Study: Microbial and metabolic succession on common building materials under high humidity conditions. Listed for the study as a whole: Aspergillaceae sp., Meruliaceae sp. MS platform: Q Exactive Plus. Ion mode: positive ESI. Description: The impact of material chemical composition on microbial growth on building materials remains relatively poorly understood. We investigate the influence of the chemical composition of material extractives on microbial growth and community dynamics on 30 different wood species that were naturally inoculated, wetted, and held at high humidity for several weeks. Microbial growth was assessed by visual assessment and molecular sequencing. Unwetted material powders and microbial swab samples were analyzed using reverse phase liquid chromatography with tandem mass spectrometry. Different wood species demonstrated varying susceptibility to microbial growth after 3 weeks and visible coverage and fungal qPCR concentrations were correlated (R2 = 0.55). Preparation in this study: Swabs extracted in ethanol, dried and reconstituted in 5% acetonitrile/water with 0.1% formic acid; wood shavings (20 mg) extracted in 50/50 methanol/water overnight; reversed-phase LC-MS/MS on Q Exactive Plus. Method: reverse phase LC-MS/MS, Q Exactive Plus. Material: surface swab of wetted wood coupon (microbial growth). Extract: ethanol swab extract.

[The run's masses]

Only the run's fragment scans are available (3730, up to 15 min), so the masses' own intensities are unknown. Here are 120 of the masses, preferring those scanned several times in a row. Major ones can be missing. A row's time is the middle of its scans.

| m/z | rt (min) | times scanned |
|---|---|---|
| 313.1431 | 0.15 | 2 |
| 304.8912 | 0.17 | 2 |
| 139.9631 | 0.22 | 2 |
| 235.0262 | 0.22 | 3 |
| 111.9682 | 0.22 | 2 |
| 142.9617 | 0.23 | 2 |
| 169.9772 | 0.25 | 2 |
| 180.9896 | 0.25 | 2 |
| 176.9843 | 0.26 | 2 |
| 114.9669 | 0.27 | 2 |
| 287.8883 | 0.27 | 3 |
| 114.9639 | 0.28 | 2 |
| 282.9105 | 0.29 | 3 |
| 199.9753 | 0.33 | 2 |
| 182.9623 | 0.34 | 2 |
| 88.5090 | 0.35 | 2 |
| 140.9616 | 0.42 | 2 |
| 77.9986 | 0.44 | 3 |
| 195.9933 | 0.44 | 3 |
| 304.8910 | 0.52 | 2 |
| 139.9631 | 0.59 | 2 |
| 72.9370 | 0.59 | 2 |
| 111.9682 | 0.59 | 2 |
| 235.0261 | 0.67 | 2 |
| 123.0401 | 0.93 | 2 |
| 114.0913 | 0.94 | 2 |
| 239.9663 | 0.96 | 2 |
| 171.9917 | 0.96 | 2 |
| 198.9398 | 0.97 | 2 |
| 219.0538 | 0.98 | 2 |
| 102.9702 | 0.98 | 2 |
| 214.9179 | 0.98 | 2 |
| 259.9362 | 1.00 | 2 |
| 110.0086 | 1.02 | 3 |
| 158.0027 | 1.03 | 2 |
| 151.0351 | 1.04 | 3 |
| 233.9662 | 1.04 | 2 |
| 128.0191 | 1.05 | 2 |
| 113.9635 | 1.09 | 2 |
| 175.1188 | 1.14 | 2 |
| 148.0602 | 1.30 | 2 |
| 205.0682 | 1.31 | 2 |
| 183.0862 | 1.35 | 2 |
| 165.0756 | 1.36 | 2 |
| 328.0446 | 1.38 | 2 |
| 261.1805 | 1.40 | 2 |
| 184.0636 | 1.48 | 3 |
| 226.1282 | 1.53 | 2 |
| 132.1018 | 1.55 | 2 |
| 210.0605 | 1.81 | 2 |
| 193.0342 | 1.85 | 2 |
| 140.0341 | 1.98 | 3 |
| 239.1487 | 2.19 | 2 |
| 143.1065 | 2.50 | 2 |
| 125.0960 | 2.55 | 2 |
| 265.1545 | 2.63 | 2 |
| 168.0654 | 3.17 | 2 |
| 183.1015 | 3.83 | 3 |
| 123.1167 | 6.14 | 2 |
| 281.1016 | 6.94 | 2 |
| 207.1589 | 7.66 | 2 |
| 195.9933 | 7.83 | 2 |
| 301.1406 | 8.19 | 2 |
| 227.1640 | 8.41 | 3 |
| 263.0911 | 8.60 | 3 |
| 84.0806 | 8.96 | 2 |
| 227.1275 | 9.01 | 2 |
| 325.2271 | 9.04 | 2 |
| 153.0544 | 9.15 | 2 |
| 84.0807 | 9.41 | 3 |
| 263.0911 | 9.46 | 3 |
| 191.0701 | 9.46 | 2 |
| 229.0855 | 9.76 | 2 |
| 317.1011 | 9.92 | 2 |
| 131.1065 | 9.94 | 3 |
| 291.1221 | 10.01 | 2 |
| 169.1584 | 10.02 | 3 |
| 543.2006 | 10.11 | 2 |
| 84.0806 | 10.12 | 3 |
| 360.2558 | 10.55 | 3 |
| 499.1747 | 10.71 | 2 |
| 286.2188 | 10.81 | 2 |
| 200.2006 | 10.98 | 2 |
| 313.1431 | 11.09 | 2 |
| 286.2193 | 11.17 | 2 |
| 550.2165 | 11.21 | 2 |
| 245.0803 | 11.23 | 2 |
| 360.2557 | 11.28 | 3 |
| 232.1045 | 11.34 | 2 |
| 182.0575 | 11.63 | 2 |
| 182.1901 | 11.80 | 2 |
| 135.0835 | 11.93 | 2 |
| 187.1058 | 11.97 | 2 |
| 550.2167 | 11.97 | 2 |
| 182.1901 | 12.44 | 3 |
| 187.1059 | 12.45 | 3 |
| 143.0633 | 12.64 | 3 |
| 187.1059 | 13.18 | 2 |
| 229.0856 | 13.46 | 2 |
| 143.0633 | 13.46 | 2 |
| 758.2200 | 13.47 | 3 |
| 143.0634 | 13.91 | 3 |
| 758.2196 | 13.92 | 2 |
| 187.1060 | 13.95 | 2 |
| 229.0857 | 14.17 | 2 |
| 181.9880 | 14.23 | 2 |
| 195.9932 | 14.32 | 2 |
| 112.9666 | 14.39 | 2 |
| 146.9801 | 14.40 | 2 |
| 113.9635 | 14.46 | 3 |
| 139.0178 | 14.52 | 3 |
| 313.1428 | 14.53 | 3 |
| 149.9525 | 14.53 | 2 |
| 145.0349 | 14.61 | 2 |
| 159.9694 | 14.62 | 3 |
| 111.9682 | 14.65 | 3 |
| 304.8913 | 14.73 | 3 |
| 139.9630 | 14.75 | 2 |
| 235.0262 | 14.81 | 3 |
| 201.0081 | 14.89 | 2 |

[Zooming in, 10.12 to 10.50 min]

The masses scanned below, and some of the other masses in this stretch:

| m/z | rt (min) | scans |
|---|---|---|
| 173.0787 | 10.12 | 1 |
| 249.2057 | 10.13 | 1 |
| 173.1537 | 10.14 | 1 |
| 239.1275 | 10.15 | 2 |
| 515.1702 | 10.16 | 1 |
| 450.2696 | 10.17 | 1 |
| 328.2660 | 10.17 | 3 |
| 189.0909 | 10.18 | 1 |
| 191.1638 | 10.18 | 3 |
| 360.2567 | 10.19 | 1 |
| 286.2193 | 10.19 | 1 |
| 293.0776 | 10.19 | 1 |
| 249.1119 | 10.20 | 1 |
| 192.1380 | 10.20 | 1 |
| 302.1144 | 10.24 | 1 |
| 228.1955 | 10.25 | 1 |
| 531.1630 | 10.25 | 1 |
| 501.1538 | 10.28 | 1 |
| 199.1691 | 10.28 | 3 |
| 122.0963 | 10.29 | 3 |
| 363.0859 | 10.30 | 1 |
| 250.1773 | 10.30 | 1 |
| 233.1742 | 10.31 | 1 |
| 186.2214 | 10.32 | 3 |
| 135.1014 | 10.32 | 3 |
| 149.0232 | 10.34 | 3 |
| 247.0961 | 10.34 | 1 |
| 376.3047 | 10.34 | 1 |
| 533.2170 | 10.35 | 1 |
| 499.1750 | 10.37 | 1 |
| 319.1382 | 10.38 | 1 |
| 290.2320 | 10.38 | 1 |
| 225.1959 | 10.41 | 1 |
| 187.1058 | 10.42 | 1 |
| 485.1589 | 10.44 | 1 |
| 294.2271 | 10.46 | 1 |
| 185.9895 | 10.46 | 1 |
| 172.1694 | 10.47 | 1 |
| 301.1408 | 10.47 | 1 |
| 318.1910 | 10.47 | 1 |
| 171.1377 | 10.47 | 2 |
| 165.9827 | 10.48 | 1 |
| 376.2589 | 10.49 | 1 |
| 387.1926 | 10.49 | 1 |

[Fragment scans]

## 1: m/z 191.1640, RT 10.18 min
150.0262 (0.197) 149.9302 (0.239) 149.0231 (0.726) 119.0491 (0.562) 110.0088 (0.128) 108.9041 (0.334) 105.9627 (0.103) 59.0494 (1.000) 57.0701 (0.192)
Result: Ion formula C10H23O3+; adduct and structure open. This scan alone may not settle the call. Much of the strong signal is not assigned to this ion.

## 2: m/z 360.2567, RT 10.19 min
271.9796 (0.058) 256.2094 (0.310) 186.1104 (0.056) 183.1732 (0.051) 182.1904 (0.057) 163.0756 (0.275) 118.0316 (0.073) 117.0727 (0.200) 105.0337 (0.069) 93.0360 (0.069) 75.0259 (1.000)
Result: Best ion formula, uncertain: C19H38NO3S+. This scan alone may not settle the call. Estimated probability 0.64.
Peaks:
- 256.2094 = C15H30NS+ loss of C4H8O3
- 183.1732 = C12H23O+ loss of C7H15NO2S
- 182.1904 = C12H24N+ loss of C7H14O3S
- 163.0756 = C10H11O2+
- 118.0316 = C4H8NOS+
- 117.0727 = C6H13S+
- 105.0337 = C7H5O+
- 93.0360 = C3H9OS+
- 75.0259 = C3H7S+

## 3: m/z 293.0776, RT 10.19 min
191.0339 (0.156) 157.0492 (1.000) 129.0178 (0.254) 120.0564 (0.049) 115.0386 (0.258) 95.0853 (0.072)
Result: Best ion formula, uncertain: C16H14NaO4+. Another ion of the same compound would help confirm this. Estimated probability 0.81.
Peaks:
- 191.0339 = C10H7O4+ loss of C6H7Na
- 157.0492 = C7H9O4+ loss of C9H5Na
- 129.0178 = C5H5O4+ loss of C11H9Na
- 115.0386 = C5H7O3+ loss of C11H7NaO

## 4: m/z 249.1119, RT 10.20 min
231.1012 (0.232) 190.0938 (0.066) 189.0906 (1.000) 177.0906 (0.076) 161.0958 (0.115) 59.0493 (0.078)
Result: Ion C14H17O4+, likely [M+H]+ of C14H16O4; structure open. Estimated probability 0.94.
Ranked candidates for C14H16O4 [M+H]+:
- 3-(7-hydroxy-2,2-dimethylchromen-6-yl)propanoic acid, CC1(C)C=Cc2cc(CCC(=O)O)c(O)cc2O1 (14%)
- CC1(C)C=Cc2c(ccc(CCC(=O)O)c2O)O1 (in silico) (8%)
- 7-Hydroxy-6-(methoxyacetyl)-2,2-dimethyl-2H-1-benzopyran, COCC(=O)c1cc2c(cc1O)OC(C)(C)C=C2 (4%)
- not listed (74%)
Peaks:
- 231.1012 = C14H15O3+ loss of H2O
- 189.0906 = C12H13O2+ loss of C2H4O2
- 177.0906 = C11H13O2+ loss of C3H4O2
- 161.0958 = C11H13O+ loss of C3H4O3
- 59.0493 = C3H7O+ loss of C11H10O3

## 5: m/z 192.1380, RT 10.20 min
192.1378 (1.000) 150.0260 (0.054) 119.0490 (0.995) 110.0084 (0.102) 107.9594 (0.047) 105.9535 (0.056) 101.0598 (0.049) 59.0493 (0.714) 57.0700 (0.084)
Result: Ion formula C12H18NO+; adduct and structure open. This scan alone may not settle the call. Estimated probability 0.98.
Peaks:
- 192.1378 = precursor
- 119.0490 = C8H7O+ loss of C4H11N
- 59.0493 = C3H7O+ loss of C9H11N
- 57.0700 = C4H9+ loss of C8H9NO

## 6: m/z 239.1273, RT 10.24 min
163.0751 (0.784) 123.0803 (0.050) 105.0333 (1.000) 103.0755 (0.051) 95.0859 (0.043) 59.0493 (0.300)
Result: Ion C13H19O4+, likely [M+H]+ of C13H18O4; structure open. Estimated probability 0.98.
Ranked candidates for C13H18O4 [M+H]+:
- 2-[2-(2-methoxyethoxy)ethoxy]-1-phenylethanone, COCCOCCOCC(=O)c1ccccc1 (14%)
- 1-(2-hydroxypropoxy)propan-2-yl benzoate, CC(O)COCC(C)OC(=O)c1ccccc1 (9%)
- not listed (77%)
Peaks:
- 163.0751 = C10H11O2+ loss of C3H8O2
- 123.0803 = C8H11O+ loss of C5H8O3
- 105.0333 = C7H5O+ loss of C6H14O3
- 103.0755 = C5H11O2+ loss of C8H8O2
- 95.0859 = C7H11+ loss of C6H8O4
- 59.0493 = C3H7O+ loss of C10H12O3

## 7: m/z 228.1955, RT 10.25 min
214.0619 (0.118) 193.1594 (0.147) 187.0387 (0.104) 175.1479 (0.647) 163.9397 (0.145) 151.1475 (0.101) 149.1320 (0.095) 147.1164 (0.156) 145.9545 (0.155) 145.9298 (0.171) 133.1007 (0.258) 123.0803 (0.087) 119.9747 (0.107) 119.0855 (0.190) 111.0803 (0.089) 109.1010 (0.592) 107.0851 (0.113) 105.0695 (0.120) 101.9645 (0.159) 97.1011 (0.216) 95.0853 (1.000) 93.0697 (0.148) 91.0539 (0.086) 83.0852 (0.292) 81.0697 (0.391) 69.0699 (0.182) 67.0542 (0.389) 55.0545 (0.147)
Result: Ion formula C13H26NO2+; adduct and structure open. Estimated probability 1.00. Class: Fatty Acyls.
Peaks:
- 193.1594 = C13H21O+ loss of H2O + NH3
- 175.1479 = C13H19+ loss of 2 H2O + NH3
- 151.1475 = C11H19+ loss of C2H7NO2
- 149.1320 = C11H17+
- 147.1164 = C11H15+
- 133.1007 = C10H13+
- 123.0803 = C8H11O+
- 119.0855 = C9H11+
- 111.0803 = C7H11O+ loss of C6H15NO
- 109.1010 = C8H13+ loss of C5H13NO2
- 107.0851 = C8H11+
- 105.0695 = C8H9+
- 97.1011 = C7H13+ loss of C6H13NO2
- 95.0853 = C7H11+ loss of C6H15NO2
- 93.0697 = C7H9+
- 91.0539 = C7H7+
- 83.0852 = C6H11+ loss of C7H15NO2
- 81.0697 = C6H9+ loss of C7H17NO2
- 69.0699 = C5H9+ loss of C8H17NO2
- 67.0542 = C5H7+ loss of C8H19NO2
- 55.0545 = C4H7+ loss of C9H19NO2

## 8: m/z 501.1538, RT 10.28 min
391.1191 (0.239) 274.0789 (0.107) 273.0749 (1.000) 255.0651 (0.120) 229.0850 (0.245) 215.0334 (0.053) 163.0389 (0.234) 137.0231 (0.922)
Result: Formula candidates: C21H29N2O10S+, score 0.09.

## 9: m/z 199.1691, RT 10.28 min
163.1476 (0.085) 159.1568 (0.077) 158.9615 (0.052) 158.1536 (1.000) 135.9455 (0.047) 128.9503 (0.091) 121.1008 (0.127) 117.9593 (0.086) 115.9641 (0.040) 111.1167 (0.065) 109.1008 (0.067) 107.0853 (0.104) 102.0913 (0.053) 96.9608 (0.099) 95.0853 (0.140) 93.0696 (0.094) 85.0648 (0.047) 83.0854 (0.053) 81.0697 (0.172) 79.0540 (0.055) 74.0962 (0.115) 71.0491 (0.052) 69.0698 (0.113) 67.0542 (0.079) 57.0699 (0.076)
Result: Ion C12H23O2+, likely [M+H]+ of C12H22O2; structure open. Much of the strong signal is not assigned to this ion.

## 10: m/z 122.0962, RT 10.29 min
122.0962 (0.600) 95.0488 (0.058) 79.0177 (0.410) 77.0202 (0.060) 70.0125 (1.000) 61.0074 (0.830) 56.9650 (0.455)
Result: Best ion formula, uncertain: C8H12N+. Another ion of the same compound would help confirm this. Much of the strong signal is not assigned to this ion.

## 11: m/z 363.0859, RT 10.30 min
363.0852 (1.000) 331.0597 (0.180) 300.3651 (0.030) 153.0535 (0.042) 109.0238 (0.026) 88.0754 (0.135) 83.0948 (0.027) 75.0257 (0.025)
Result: Neutral losses: CH4O to 331.0597. By mass alone: 88.0754 C4H10NO+.

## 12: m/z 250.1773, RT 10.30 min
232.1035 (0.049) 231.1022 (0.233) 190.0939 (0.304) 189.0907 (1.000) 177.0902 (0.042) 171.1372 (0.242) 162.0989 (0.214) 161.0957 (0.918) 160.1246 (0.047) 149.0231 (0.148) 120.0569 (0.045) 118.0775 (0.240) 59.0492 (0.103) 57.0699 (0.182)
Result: Ion formula C13H25NNaO2+; adduct and structure open. Another ion of the same compound would help confirm this. Much of the strong signal is not assigned to this ion.

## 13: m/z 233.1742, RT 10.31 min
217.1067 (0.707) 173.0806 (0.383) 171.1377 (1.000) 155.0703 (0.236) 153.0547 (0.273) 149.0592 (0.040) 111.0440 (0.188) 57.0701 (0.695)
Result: Ion C12H25O4+, likely [M+H]+ of C12H24O4; structure open. Estimated probability 0.91. Class: Fatty Acyls.
Ranked candidates for C12H24O4 [M+H]+:
- 2-(2-hydroxyethoxy)ethyl octanoate, CCCCCCCC(=O)OCCOCCO (13%)
- 2-(2-hydroxyethoxy)ethyl 2-ethylhexanoate, CCCCC(CC)C(=O)OCCOCCO (4%)
- not listed (83%)
Peaks:
- 171.1377 = C10H19O2+ loss of C2H6O2
- 111.0440 = C6H7O2+
- 57.0701 = C4H9+ loss of C8H16O4

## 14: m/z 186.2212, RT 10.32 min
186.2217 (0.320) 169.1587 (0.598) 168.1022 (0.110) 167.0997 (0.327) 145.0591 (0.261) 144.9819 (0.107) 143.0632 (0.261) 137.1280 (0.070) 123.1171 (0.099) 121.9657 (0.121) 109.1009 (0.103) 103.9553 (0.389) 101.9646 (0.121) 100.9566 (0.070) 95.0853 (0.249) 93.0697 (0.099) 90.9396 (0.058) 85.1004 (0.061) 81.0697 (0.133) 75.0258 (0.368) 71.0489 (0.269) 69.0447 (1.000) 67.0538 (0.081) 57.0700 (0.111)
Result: Best ion formula, uncertain: C12H28N+. This scan alone may not settle the call. Much of the strong signal is not assigned to this ion.

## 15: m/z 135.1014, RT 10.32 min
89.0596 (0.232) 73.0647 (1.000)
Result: Likely 2-(2-Ethoxyethoxy)ethanol, CCOCCOCCO (C6H14O3, [M+H]+). Estimated probability 0.80.
Ranked candidates for C6H14O3 [M+H]+:
- 2-(2-Ethoxyethoxy)ethanol, CCOCCOCCO (80%)
- not listed (20%)
Peaks:
- 89.0596 = C4H9O2+ loss of C2H6O
- 73.0647 = C4H9O+ from *CCOCC

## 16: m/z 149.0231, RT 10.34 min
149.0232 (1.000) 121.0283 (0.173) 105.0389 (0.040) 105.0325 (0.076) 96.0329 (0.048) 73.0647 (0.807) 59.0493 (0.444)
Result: Ion formula C8H5O3+; adduct and structure open. May be an in-source fragment.

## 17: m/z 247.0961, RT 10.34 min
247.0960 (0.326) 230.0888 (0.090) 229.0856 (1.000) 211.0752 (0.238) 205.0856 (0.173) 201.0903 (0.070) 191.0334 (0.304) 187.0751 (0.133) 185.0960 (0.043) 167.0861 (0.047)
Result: Ion C14H15O4+, likely [M+H]+ of C14H14O4; structure open. Estimated probability 0.94.
Peaks:
- 247.0960 = precursor
- 229.0856 = C14H13O3+ loss of H2O
- 211.0752 = C14H11O2+ loss of 2 H2O
- 205.0856 = C12H13O3+ loss of C2H2O
- 201.0903 = C13H13O2+ loss of CH2O2
- 191.0334 = C10H7O4+ loss of C4H8
- 187.0751 = C12H11O2+ loss of C2H4O2
- 185.0960 = C13H13O+ loss of CH2O3
- 167.0861 = C13H11+ loss of CH4O4

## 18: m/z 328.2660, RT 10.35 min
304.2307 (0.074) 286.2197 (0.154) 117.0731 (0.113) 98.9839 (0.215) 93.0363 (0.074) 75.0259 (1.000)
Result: Best ion formula, uncertain: C19H38NOS+. This scan alone may not settle the call. Estimated probability 0.76.
Peaks:
- 286.2197 = C16H32NOS+ loss of C3H6
- 117.0731 = C6H13S+
- 93.0363 = C3H9OS+
- 75.0259 = C3H7S+

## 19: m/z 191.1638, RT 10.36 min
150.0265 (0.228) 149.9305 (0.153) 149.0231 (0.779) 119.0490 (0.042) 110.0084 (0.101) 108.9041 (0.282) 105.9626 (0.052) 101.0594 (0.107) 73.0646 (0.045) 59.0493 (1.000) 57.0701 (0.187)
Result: Ion C10H23O3+, likely [M+H]+ of C10H22O3; structure open. Much of the strong signal is not assigned to this ion.

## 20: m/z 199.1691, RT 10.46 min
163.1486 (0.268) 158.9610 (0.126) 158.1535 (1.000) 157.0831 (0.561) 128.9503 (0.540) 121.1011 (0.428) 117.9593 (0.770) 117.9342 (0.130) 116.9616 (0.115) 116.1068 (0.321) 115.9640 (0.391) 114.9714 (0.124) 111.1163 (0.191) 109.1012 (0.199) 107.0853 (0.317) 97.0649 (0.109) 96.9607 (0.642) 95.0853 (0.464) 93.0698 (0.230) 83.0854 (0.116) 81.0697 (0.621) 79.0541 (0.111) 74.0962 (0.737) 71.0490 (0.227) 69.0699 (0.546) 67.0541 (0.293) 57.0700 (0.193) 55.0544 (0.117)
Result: Ion C12H23O2+, likely [M+H]+ of C12H22O2; structure open. Much of the strong signal is not assigned to this ion.

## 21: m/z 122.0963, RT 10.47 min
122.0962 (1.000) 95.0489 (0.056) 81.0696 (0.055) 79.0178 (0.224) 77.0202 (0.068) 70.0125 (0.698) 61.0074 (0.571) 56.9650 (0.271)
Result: Best ion formula, uncertain: C8H12N+. Another ion of the same compound would help confirm this.

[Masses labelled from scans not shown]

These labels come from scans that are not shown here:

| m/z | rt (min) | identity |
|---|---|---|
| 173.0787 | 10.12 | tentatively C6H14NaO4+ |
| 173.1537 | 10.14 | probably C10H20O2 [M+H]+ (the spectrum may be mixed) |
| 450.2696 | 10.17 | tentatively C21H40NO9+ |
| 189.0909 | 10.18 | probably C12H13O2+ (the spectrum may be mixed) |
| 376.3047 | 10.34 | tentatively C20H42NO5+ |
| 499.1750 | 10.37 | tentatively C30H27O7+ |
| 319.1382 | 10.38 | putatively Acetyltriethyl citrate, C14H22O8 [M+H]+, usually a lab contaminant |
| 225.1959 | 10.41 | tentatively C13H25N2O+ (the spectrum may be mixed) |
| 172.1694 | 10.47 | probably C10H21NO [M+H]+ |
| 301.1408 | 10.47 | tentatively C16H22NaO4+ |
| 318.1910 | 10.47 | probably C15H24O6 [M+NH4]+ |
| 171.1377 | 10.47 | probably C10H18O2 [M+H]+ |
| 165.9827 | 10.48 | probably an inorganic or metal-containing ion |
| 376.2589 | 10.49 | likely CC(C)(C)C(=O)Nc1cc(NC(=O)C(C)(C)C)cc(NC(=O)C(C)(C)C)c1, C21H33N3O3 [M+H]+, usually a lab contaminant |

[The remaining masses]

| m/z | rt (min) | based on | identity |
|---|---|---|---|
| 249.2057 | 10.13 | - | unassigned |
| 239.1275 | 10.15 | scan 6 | probably C13H18O4 [M+H]+ |
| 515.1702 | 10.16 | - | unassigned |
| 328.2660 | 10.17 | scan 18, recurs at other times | tentatively C19H38NOS+ (perhaps background, or a peak's tail) |
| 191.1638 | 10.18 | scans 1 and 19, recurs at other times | probably C10H22O3 [M+H]+ (the spectrum may be mixed) (perhaps background, or a peak's tail) |
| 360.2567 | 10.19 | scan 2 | tentatively C19H38NO3S+ |
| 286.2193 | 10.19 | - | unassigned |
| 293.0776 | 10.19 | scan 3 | tentatively C16H14NaO4+ |
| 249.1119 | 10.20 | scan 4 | probably C14H16O4 [M+H]+ |
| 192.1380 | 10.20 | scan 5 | probably C12H18NO+ |
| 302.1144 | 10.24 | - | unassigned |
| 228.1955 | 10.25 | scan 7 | C13H26NO2+ |
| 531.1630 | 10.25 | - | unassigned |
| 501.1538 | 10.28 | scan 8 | unassigned |
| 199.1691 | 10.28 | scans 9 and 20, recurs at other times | probably C12H22O2 [M+H]+ (the spectrum may be mixed) (perhaps background, or a peak's tail) |
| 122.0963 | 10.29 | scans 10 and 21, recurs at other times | tentatively C8H12N+ (the spectrum may be mixed) (perhaps background, or a peak's tail) |
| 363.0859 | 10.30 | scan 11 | unassigned |
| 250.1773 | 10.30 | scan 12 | probably C13H25NNaO2+ (the spectrum may be mixed) |
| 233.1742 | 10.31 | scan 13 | probably C12H24O4 [M+H]+ |
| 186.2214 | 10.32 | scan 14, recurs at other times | tentatively C12H28N+ (the spectrum may be mixed) (perhaps background, or a peak's tail) |
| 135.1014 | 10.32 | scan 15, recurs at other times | likely 2-(2-Ethoxyethoxy)ethanol, C6H14O3 [M+H]+, usually a lab contaminant (perhaps background, or a peak's tail) |
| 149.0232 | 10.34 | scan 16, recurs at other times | probably C8H5O3+ (perhaps background, or a peak's tail) |
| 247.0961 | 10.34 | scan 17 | probably C14H14O4 [M+H]+ |
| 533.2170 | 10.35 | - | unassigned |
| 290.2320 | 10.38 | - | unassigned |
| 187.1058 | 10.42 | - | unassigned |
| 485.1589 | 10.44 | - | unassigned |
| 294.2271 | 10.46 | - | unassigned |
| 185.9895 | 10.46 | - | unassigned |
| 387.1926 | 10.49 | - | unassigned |